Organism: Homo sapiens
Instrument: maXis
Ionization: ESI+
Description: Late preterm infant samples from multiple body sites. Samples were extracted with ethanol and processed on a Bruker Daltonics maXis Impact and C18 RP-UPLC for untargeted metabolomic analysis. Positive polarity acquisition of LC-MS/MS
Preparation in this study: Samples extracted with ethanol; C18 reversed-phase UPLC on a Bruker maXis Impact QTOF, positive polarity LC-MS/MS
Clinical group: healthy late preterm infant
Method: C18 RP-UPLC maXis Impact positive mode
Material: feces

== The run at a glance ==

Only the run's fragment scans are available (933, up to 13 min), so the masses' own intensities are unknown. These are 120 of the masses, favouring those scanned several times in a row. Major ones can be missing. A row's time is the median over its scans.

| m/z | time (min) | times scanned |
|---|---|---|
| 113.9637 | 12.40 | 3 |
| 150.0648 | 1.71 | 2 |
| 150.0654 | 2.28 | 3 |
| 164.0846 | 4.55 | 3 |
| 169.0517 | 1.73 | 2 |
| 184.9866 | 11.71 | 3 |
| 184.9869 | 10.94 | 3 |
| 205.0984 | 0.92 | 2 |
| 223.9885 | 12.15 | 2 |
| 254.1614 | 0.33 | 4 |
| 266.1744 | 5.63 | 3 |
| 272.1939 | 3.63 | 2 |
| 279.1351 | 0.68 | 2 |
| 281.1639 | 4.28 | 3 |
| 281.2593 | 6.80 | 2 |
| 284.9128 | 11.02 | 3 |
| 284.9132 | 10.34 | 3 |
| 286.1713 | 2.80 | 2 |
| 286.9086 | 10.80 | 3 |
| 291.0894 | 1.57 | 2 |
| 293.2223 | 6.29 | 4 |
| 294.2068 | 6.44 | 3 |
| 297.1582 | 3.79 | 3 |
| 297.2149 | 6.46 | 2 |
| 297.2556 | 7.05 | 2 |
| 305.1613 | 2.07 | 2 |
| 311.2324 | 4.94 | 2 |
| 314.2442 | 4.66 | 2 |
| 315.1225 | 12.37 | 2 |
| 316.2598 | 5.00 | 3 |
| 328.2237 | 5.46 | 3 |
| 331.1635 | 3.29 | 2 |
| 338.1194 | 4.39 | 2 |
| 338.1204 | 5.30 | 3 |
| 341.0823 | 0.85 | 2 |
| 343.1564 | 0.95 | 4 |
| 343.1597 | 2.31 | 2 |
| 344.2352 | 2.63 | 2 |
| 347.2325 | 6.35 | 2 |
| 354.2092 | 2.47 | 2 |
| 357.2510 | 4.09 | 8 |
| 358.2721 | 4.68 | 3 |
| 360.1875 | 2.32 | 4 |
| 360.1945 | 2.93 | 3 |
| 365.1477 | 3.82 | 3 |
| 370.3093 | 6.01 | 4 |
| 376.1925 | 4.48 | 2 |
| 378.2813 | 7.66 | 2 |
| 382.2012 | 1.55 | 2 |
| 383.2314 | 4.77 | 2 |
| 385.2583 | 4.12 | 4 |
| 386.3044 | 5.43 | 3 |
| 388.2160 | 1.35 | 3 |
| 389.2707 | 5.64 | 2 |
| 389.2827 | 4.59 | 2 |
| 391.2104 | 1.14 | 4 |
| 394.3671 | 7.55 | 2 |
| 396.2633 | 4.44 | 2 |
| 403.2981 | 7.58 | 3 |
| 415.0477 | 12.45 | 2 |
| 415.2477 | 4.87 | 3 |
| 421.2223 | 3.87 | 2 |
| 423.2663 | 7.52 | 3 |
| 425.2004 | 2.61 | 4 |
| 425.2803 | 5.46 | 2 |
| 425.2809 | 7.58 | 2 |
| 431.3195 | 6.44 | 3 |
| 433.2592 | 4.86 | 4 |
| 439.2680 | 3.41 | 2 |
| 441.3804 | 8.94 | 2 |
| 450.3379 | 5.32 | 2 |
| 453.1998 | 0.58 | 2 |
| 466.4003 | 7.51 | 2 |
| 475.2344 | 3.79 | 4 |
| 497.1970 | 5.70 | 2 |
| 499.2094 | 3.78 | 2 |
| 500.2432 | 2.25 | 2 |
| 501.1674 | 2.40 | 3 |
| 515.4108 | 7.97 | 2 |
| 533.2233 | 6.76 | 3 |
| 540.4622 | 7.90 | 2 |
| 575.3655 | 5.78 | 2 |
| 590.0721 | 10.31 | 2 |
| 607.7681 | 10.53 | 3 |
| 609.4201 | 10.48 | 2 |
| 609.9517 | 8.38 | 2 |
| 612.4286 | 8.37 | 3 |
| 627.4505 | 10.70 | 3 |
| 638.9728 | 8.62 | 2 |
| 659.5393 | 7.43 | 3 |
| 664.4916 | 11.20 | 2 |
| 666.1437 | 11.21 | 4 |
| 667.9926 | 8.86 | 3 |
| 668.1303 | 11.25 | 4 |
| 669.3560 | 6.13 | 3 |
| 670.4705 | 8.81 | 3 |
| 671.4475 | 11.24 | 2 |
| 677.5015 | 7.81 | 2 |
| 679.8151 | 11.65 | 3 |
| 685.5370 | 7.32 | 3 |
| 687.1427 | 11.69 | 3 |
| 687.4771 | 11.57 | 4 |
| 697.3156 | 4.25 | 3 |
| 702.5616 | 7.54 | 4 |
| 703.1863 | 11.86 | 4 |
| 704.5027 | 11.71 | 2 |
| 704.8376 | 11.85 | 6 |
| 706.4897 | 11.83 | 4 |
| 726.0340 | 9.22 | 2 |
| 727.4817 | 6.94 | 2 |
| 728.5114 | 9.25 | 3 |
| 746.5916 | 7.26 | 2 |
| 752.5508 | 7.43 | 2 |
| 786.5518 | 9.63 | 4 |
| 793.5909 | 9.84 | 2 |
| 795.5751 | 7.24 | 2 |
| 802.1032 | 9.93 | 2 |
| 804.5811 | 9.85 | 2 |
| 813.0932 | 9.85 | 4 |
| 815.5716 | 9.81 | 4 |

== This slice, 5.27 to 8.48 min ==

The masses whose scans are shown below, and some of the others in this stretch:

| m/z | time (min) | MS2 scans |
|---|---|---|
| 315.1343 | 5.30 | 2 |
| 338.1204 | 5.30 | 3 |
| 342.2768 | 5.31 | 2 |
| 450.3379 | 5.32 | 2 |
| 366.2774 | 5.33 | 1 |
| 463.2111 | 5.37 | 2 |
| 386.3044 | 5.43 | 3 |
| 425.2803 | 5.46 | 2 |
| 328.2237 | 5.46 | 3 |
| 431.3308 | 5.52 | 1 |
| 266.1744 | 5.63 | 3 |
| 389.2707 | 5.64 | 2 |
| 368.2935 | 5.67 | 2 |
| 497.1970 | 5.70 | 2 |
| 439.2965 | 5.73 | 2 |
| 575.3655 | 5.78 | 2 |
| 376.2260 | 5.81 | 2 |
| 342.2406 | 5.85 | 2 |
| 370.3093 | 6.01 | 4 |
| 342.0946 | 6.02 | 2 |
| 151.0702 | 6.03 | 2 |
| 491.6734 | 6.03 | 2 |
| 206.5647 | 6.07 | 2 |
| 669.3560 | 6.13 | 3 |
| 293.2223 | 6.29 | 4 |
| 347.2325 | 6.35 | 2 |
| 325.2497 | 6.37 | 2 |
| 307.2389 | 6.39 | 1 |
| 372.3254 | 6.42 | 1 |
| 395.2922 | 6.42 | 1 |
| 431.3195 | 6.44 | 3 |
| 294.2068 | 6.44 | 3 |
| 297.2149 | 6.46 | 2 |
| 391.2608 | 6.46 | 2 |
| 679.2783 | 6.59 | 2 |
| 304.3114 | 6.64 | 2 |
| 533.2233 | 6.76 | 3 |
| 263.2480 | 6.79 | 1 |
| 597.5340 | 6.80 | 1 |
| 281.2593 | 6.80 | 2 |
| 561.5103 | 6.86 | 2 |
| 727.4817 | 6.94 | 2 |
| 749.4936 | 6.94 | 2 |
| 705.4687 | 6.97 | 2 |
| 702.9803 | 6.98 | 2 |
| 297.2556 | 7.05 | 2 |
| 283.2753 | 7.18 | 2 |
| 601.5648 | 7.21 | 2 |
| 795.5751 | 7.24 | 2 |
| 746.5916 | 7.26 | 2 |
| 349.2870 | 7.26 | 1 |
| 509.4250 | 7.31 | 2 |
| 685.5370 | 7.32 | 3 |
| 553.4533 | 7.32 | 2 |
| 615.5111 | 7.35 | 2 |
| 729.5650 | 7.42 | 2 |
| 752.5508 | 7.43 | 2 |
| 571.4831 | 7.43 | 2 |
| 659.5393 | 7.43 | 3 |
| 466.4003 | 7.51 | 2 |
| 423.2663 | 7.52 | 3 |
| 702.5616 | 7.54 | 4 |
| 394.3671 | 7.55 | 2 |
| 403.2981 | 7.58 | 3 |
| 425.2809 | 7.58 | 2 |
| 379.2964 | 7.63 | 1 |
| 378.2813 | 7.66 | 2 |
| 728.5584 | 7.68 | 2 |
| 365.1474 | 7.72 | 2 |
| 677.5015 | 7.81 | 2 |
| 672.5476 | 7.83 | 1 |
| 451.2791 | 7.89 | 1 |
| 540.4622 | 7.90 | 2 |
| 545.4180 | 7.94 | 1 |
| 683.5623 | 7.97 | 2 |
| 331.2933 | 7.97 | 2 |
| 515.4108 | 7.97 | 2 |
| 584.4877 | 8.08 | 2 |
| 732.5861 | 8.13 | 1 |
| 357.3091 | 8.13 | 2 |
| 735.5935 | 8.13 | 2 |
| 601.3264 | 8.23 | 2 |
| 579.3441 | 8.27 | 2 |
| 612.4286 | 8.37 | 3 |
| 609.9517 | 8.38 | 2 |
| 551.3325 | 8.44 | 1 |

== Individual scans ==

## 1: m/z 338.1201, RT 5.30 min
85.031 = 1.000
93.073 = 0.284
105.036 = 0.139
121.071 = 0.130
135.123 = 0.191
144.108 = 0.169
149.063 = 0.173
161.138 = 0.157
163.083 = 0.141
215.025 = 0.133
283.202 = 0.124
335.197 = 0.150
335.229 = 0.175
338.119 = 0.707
Tentative composition C16H15F2N5Na+. A better scan would help confirm this.

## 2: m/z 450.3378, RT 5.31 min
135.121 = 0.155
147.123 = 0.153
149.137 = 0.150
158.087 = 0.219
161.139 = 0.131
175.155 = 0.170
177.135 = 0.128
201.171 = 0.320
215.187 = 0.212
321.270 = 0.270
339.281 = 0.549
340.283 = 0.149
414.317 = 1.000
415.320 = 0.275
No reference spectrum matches. No confident formula. Neutral losses: 2 H2O to 414.317.

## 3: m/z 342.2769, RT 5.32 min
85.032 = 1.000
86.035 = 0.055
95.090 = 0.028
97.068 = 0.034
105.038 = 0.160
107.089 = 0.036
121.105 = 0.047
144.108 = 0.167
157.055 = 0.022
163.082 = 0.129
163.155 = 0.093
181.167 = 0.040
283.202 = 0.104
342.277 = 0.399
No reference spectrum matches. No confident formula. Neutral losses: C3H9N to 283.202. By mass alone: 163.155 C6H19N4O+.

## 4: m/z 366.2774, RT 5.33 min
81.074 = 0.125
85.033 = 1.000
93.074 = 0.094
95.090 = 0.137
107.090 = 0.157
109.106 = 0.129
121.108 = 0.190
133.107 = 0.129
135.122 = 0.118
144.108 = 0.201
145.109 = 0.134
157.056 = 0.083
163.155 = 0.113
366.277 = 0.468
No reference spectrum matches. No confident formula. By mass alone: 163.155 C6H19N4O+.

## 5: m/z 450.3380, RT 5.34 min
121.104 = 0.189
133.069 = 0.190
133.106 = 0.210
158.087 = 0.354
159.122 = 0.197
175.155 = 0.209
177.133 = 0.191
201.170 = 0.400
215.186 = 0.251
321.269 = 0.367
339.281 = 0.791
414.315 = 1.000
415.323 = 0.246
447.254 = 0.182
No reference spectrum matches. No confident formula. Neutral losses: 2 H2O to 414.315.

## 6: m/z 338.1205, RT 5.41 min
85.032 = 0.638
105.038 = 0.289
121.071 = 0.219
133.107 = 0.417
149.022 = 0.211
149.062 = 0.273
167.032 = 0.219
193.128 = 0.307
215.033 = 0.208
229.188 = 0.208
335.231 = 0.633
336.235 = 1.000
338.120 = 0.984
Tentative composition C16H15F2N5Na+. A better scan would help confirm this.

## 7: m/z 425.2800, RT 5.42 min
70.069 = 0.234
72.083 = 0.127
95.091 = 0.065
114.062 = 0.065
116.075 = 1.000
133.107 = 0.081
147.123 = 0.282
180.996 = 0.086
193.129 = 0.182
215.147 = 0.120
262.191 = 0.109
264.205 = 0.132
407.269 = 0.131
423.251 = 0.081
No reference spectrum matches. No confident formula. Neutral losses: H2O to 407.269. By mass alone: 147.123 C5H15N4O+.

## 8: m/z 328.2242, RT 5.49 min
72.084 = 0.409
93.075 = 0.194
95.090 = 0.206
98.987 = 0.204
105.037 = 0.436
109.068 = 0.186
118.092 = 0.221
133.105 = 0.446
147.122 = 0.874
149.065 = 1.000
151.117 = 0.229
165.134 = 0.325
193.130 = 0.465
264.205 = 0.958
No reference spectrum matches. No confident formula.

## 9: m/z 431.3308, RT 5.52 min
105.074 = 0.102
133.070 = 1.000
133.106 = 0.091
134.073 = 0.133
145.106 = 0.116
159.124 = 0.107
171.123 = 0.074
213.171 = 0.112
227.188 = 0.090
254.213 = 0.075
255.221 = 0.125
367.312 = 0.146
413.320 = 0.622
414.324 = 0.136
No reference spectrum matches. Ranked ion formulas (unconfirmed): C23H47N2O3S+ 0.09. Neutral losses: H2O to 413.320, CH2O2 + H2O to 367.312.

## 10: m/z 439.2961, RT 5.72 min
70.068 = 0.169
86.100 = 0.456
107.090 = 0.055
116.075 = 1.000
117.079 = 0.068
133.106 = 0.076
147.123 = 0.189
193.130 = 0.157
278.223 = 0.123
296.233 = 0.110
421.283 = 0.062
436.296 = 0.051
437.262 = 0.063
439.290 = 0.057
Tentative composition C22H39N4O5+. This spectrum alone may not be enough to confirm it. Some main peaks are unassigned, so the spectrum may be mixed.

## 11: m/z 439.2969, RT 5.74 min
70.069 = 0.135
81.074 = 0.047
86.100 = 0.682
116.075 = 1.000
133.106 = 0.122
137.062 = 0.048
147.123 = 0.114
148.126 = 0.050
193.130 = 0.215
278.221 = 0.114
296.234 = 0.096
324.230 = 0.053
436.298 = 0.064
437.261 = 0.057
Tentative composition C22H39N4O5+. This spectrum alone may not be enough to confirm it. Some main peaks are unassigned, so the spectrum may be mixed.

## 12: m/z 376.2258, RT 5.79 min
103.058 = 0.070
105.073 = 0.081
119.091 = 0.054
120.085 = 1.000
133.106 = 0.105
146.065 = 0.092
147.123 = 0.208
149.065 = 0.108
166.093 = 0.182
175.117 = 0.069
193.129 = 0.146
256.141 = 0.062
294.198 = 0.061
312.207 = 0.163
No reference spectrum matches. Ranked ion formulas (unconfirmed): C17H34N3O4S+ 0.16. Neutral losses: CH2O2 + H2O to 312.207.

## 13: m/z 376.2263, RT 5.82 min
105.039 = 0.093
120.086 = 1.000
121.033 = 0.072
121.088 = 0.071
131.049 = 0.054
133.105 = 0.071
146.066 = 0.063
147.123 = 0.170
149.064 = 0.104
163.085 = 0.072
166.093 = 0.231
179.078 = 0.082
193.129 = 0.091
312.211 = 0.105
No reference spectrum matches. Ranked ion formulas (unconfirmed): C17H34N3O4S+ 0.13. Neutral losses: CH2O2 + H2O to 312.211.

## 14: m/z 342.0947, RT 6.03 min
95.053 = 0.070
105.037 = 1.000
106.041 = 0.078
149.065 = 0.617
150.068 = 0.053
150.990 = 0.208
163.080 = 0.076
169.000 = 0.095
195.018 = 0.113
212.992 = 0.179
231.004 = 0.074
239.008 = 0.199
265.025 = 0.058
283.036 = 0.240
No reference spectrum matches. Ranked ion formulas (unconfirmed): C14H20N3O3S2+ 0.16.

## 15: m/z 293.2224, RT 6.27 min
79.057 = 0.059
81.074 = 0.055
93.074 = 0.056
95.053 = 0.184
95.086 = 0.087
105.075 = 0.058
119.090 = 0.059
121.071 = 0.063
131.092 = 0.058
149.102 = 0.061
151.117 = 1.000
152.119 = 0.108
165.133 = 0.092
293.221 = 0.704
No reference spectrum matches. No confident formula. By mass alone: 95.086 C7H11+.

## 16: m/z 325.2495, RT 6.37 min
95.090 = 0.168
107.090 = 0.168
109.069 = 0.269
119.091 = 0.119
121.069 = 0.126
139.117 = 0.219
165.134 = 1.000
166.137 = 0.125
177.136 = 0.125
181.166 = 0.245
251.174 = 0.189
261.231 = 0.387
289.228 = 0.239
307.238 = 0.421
Tentative composition C18H33N2O3+. This ion alone may not settle the call. Some main peaks are unassigned, so the spectrum may be mixed.

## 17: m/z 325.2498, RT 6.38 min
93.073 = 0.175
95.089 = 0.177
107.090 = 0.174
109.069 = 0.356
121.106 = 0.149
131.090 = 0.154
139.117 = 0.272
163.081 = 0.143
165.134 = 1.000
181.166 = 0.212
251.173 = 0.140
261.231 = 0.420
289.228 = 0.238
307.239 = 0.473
Tentative composition C18H33N2O3+. This ion alone may not settle the call. Some main peaks are unassigned, so the spectrum may be mixed.

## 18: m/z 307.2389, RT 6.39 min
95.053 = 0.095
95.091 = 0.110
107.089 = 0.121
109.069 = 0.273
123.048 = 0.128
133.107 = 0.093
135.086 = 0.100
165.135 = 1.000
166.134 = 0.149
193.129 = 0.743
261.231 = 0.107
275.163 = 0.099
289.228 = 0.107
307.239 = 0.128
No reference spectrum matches. No confident formula. Neutral losses: H2O to 289.228, CH2O2 to 261.231.

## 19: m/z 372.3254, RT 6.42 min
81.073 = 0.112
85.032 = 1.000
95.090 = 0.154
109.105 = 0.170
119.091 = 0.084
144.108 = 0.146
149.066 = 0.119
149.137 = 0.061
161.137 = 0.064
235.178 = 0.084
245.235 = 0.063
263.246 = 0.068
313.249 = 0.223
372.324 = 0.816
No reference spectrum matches. No confident formula. Neutral losses: C3H9N to 313.249.

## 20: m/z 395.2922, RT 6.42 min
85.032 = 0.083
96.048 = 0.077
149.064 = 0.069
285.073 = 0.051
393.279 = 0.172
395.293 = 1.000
Tentative composition C22H39N2O4+. This ion alone may not settle the call.

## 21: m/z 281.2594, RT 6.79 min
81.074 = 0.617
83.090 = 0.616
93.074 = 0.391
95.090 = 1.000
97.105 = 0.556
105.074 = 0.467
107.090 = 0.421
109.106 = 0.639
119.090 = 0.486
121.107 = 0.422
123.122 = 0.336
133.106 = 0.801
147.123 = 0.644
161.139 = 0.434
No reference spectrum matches. No confident formula.

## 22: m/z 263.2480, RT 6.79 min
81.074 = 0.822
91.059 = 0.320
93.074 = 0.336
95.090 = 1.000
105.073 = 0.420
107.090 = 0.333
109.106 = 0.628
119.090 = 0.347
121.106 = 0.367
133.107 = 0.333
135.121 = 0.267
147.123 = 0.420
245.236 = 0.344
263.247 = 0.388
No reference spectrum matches. No confident formula. Neutral losses: H2O to 245.236.

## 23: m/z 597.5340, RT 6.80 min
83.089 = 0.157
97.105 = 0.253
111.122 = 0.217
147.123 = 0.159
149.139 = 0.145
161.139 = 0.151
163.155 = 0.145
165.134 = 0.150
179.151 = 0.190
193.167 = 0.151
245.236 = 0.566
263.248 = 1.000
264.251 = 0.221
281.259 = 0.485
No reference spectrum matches. No confident formula. By mass alone: 163.155 C6H19N4O+, 149.139 C5H17N4O+.

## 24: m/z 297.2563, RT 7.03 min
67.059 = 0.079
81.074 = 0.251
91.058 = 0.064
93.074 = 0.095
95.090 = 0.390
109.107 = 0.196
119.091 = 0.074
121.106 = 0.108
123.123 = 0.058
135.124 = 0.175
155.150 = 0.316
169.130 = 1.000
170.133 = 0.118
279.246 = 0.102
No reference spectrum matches. No confident formula. Neutral losses: H2O to 279.246.

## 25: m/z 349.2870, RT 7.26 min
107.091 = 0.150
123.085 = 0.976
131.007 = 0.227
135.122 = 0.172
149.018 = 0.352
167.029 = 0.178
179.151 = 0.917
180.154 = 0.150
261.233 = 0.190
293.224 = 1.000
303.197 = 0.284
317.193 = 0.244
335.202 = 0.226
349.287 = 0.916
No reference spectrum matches. No confident formula. Neutral losses: C4H8 to 293.224.

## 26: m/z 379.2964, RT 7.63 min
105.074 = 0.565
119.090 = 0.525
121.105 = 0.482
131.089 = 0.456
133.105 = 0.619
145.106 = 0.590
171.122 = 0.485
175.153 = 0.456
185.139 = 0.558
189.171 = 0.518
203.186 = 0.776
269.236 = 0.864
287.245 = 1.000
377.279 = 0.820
Tentatively the lipid FA 20:4 amide of glycine (C22H35NO3, [M+NH4]+). Some main peaks are unassigned, so the spectrum may be mixed.

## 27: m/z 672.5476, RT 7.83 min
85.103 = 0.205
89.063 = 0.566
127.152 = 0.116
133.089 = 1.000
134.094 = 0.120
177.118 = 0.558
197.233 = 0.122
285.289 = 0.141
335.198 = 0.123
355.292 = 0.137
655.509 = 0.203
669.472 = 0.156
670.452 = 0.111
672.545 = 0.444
Tentative composition C38H74NO8+. This spectrum alone may not be enough to confirm it.

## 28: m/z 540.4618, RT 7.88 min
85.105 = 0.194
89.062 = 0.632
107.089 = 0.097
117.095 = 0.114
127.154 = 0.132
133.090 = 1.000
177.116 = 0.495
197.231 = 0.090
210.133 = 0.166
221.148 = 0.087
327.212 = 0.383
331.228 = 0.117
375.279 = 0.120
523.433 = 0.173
Tentative composition C32H62NO5+. A better scan would help confirm this. (p = 0.69).
Peaks: 210.133: C8H20NO5+; 523.433: C32H59O5+

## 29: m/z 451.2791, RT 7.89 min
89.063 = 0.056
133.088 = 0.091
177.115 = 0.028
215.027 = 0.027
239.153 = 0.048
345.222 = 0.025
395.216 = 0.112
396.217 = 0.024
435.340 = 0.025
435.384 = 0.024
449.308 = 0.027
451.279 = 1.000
Tentative composition C27H40NaO4+. This ion alone may not settle the call.

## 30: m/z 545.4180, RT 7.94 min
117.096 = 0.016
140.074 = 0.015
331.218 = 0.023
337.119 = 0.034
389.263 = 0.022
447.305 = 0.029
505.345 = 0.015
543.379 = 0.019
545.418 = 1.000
Tentative composition C32H58NaO5+. This ion alone may not settle the call.

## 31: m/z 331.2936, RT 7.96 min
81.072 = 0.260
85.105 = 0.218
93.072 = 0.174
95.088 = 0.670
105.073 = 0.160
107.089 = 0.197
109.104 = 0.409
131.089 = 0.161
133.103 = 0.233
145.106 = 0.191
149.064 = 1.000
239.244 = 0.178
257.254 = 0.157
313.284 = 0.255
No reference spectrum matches. No confident formula. Neutral losses: H2O to 313.284. By mass alone: 81.072 C6H9+.

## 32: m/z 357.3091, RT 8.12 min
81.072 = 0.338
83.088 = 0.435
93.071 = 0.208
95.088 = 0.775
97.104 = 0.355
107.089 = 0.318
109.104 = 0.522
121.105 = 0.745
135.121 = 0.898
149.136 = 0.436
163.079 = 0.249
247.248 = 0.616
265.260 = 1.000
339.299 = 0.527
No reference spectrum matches. No confident formula. Neutral losses: H2O to 339.299. By mass alone: 93.071 C7H9+.

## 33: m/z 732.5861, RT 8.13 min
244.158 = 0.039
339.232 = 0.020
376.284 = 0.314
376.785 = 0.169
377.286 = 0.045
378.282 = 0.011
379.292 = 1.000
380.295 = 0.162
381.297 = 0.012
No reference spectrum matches. Ranked ion formulas (unconfirmed): C41H83NO7P+ 0.24.

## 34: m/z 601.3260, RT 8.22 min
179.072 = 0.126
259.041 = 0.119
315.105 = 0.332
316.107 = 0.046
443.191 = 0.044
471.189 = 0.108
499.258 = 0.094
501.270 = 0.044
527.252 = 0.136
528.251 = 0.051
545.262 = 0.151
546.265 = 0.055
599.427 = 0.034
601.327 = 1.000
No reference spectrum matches. Ranked ion formulas (unconfirmed): C30H49O12+ 0.11. Neutral losses: C4H8 to 545.262.

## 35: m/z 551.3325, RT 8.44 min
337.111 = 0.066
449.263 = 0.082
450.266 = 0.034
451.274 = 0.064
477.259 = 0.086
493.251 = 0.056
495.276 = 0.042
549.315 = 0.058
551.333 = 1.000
Likely formula C33H43FN2O4 ([M+H]+, ion C33H44FN2O4+). A better scan would help confirm this. (p = 0.70).
Peaks: 477.259: C29H34FN2O3+; 493.251: C29H34FN2O4+; 551.333: precursor
Possible structures for C33H43FN2O4 [M+H]+ (probability): Cc1nc2c(cc(C3CCC(C)(C)CC3)n2C)c(-c2cc(F)c3c(c2C)CCCO3)c1C(OC(C)(C)C)C(=O)O (0.27); none of these (0.73)

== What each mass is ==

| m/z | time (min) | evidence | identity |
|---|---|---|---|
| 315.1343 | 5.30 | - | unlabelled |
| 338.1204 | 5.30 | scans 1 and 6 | tentatively C16H15F2N5Na+ |
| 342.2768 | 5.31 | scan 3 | unlabelled |
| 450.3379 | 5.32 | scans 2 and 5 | unlabelled |
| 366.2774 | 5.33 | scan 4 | unlabelled |
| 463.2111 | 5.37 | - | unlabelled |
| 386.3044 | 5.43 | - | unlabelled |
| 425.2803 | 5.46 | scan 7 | unlabelled |
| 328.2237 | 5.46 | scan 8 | unlabelled |
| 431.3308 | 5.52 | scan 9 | unlabelled |
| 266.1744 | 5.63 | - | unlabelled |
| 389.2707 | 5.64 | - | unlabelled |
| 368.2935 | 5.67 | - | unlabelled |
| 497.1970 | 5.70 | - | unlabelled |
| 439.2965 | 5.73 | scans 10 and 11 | tentatively C22H39N4O5+ (the spectrum may be mixed) |
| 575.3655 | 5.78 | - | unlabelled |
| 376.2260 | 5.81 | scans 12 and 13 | unlabelled |
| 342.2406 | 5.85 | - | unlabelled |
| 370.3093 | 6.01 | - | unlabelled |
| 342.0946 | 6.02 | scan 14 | unlabelled |
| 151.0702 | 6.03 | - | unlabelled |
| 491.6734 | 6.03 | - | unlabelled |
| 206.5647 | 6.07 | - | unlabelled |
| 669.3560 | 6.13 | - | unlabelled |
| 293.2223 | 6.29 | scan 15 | unlabelled |
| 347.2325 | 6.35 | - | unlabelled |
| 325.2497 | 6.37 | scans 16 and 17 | tentatively C18H33N2O3+ (the spectrum may be mixed) |
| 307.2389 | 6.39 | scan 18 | unlabelled |
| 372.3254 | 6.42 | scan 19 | unlabelled |
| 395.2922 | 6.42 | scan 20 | tentatively C22H39N2O4+ |
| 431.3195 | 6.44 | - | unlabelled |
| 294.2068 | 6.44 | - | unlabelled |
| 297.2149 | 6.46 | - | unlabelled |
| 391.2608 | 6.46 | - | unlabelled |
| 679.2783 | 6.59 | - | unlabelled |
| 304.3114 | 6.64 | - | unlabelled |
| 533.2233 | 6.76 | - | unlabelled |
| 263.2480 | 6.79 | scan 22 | unlabelled |
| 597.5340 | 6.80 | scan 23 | unlabelled |
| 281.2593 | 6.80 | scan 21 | unlabelled |
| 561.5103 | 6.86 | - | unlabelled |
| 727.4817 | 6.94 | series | probably a PEG-type polymer or detergent, in a series with steps of C2H4O |
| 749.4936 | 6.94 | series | probably a PEG-type polymer or detergent, in a series with steps of C2H4O |
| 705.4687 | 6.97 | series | probably a PEG-type polymer or detergent, in a series with steps of C2H4O |
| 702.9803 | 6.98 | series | probably a PEG-type polymer or detergent, in a series with steps of C2H4O |
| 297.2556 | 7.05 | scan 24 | unlabelled |
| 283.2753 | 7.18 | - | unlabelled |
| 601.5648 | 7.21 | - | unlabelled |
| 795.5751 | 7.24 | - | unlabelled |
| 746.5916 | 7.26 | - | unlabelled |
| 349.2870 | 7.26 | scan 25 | unlabelled |
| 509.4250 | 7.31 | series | probably a PEG-type polymer or detergent, in a series with steps of C2H4O |
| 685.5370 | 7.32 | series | probably a PEG-type polymer or detergent, in a series with steps of C2H4O |
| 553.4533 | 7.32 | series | probably a PEG-type polymer or detergent, in a series with steps of C2H4O |
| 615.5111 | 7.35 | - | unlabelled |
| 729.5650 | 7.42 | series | probably a PEG-type polymer or detergent, in a series with steps of C2H4O |
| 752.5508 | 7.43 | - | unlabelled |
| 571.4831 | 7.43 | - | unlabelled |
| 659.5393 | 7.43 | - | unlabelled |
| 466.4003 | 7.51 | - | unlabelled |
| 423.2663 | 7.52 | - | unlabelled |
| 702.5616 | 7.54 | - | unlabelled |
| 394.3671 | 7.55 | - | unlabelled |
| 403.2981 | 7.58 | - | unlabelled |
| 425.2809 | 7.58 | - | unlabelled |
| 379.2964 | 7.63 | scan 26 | tentatively FA 20:4 amide of glycine, C22H35NO3 [M+NH4]+ (the spectrum may be mixed) |
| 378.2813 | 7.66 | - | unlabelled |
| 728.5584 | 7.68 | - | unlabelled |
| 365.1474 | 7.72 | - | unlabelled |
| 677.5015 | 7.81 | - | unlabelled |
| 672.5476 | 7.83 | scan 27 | tentatively C38H74NO8+, in a PEG-type series, so probably a contaminant |
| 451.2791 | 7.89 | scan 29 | tentatively C27H40NaO4+ |
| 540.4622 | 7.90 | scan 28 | tentatively C32H62NO5+, in a PEG-type series, so probably a contaminant |
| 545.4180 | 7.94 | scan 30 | tentatively C32H58NaO5+ |
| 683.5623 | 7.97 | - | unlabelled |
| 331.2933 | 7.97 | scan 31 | unlabelled |
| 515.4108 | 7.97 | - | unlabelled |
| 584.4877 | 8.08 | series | probably a PEG-type polymer or detergent, in a series with steps of C2H4O |
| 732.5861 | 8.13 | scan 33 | unlabelled |
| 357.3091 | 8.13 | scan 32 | unlabelled |
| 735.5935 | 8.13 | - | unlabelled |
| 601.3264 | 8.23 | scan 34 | unlabelled |
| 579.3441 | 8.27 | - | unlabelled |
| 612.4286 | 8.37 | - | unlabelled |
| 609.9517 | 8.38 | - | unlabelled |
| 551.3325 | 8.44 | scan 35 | probably C33H43FN2O4 [M+H]+ |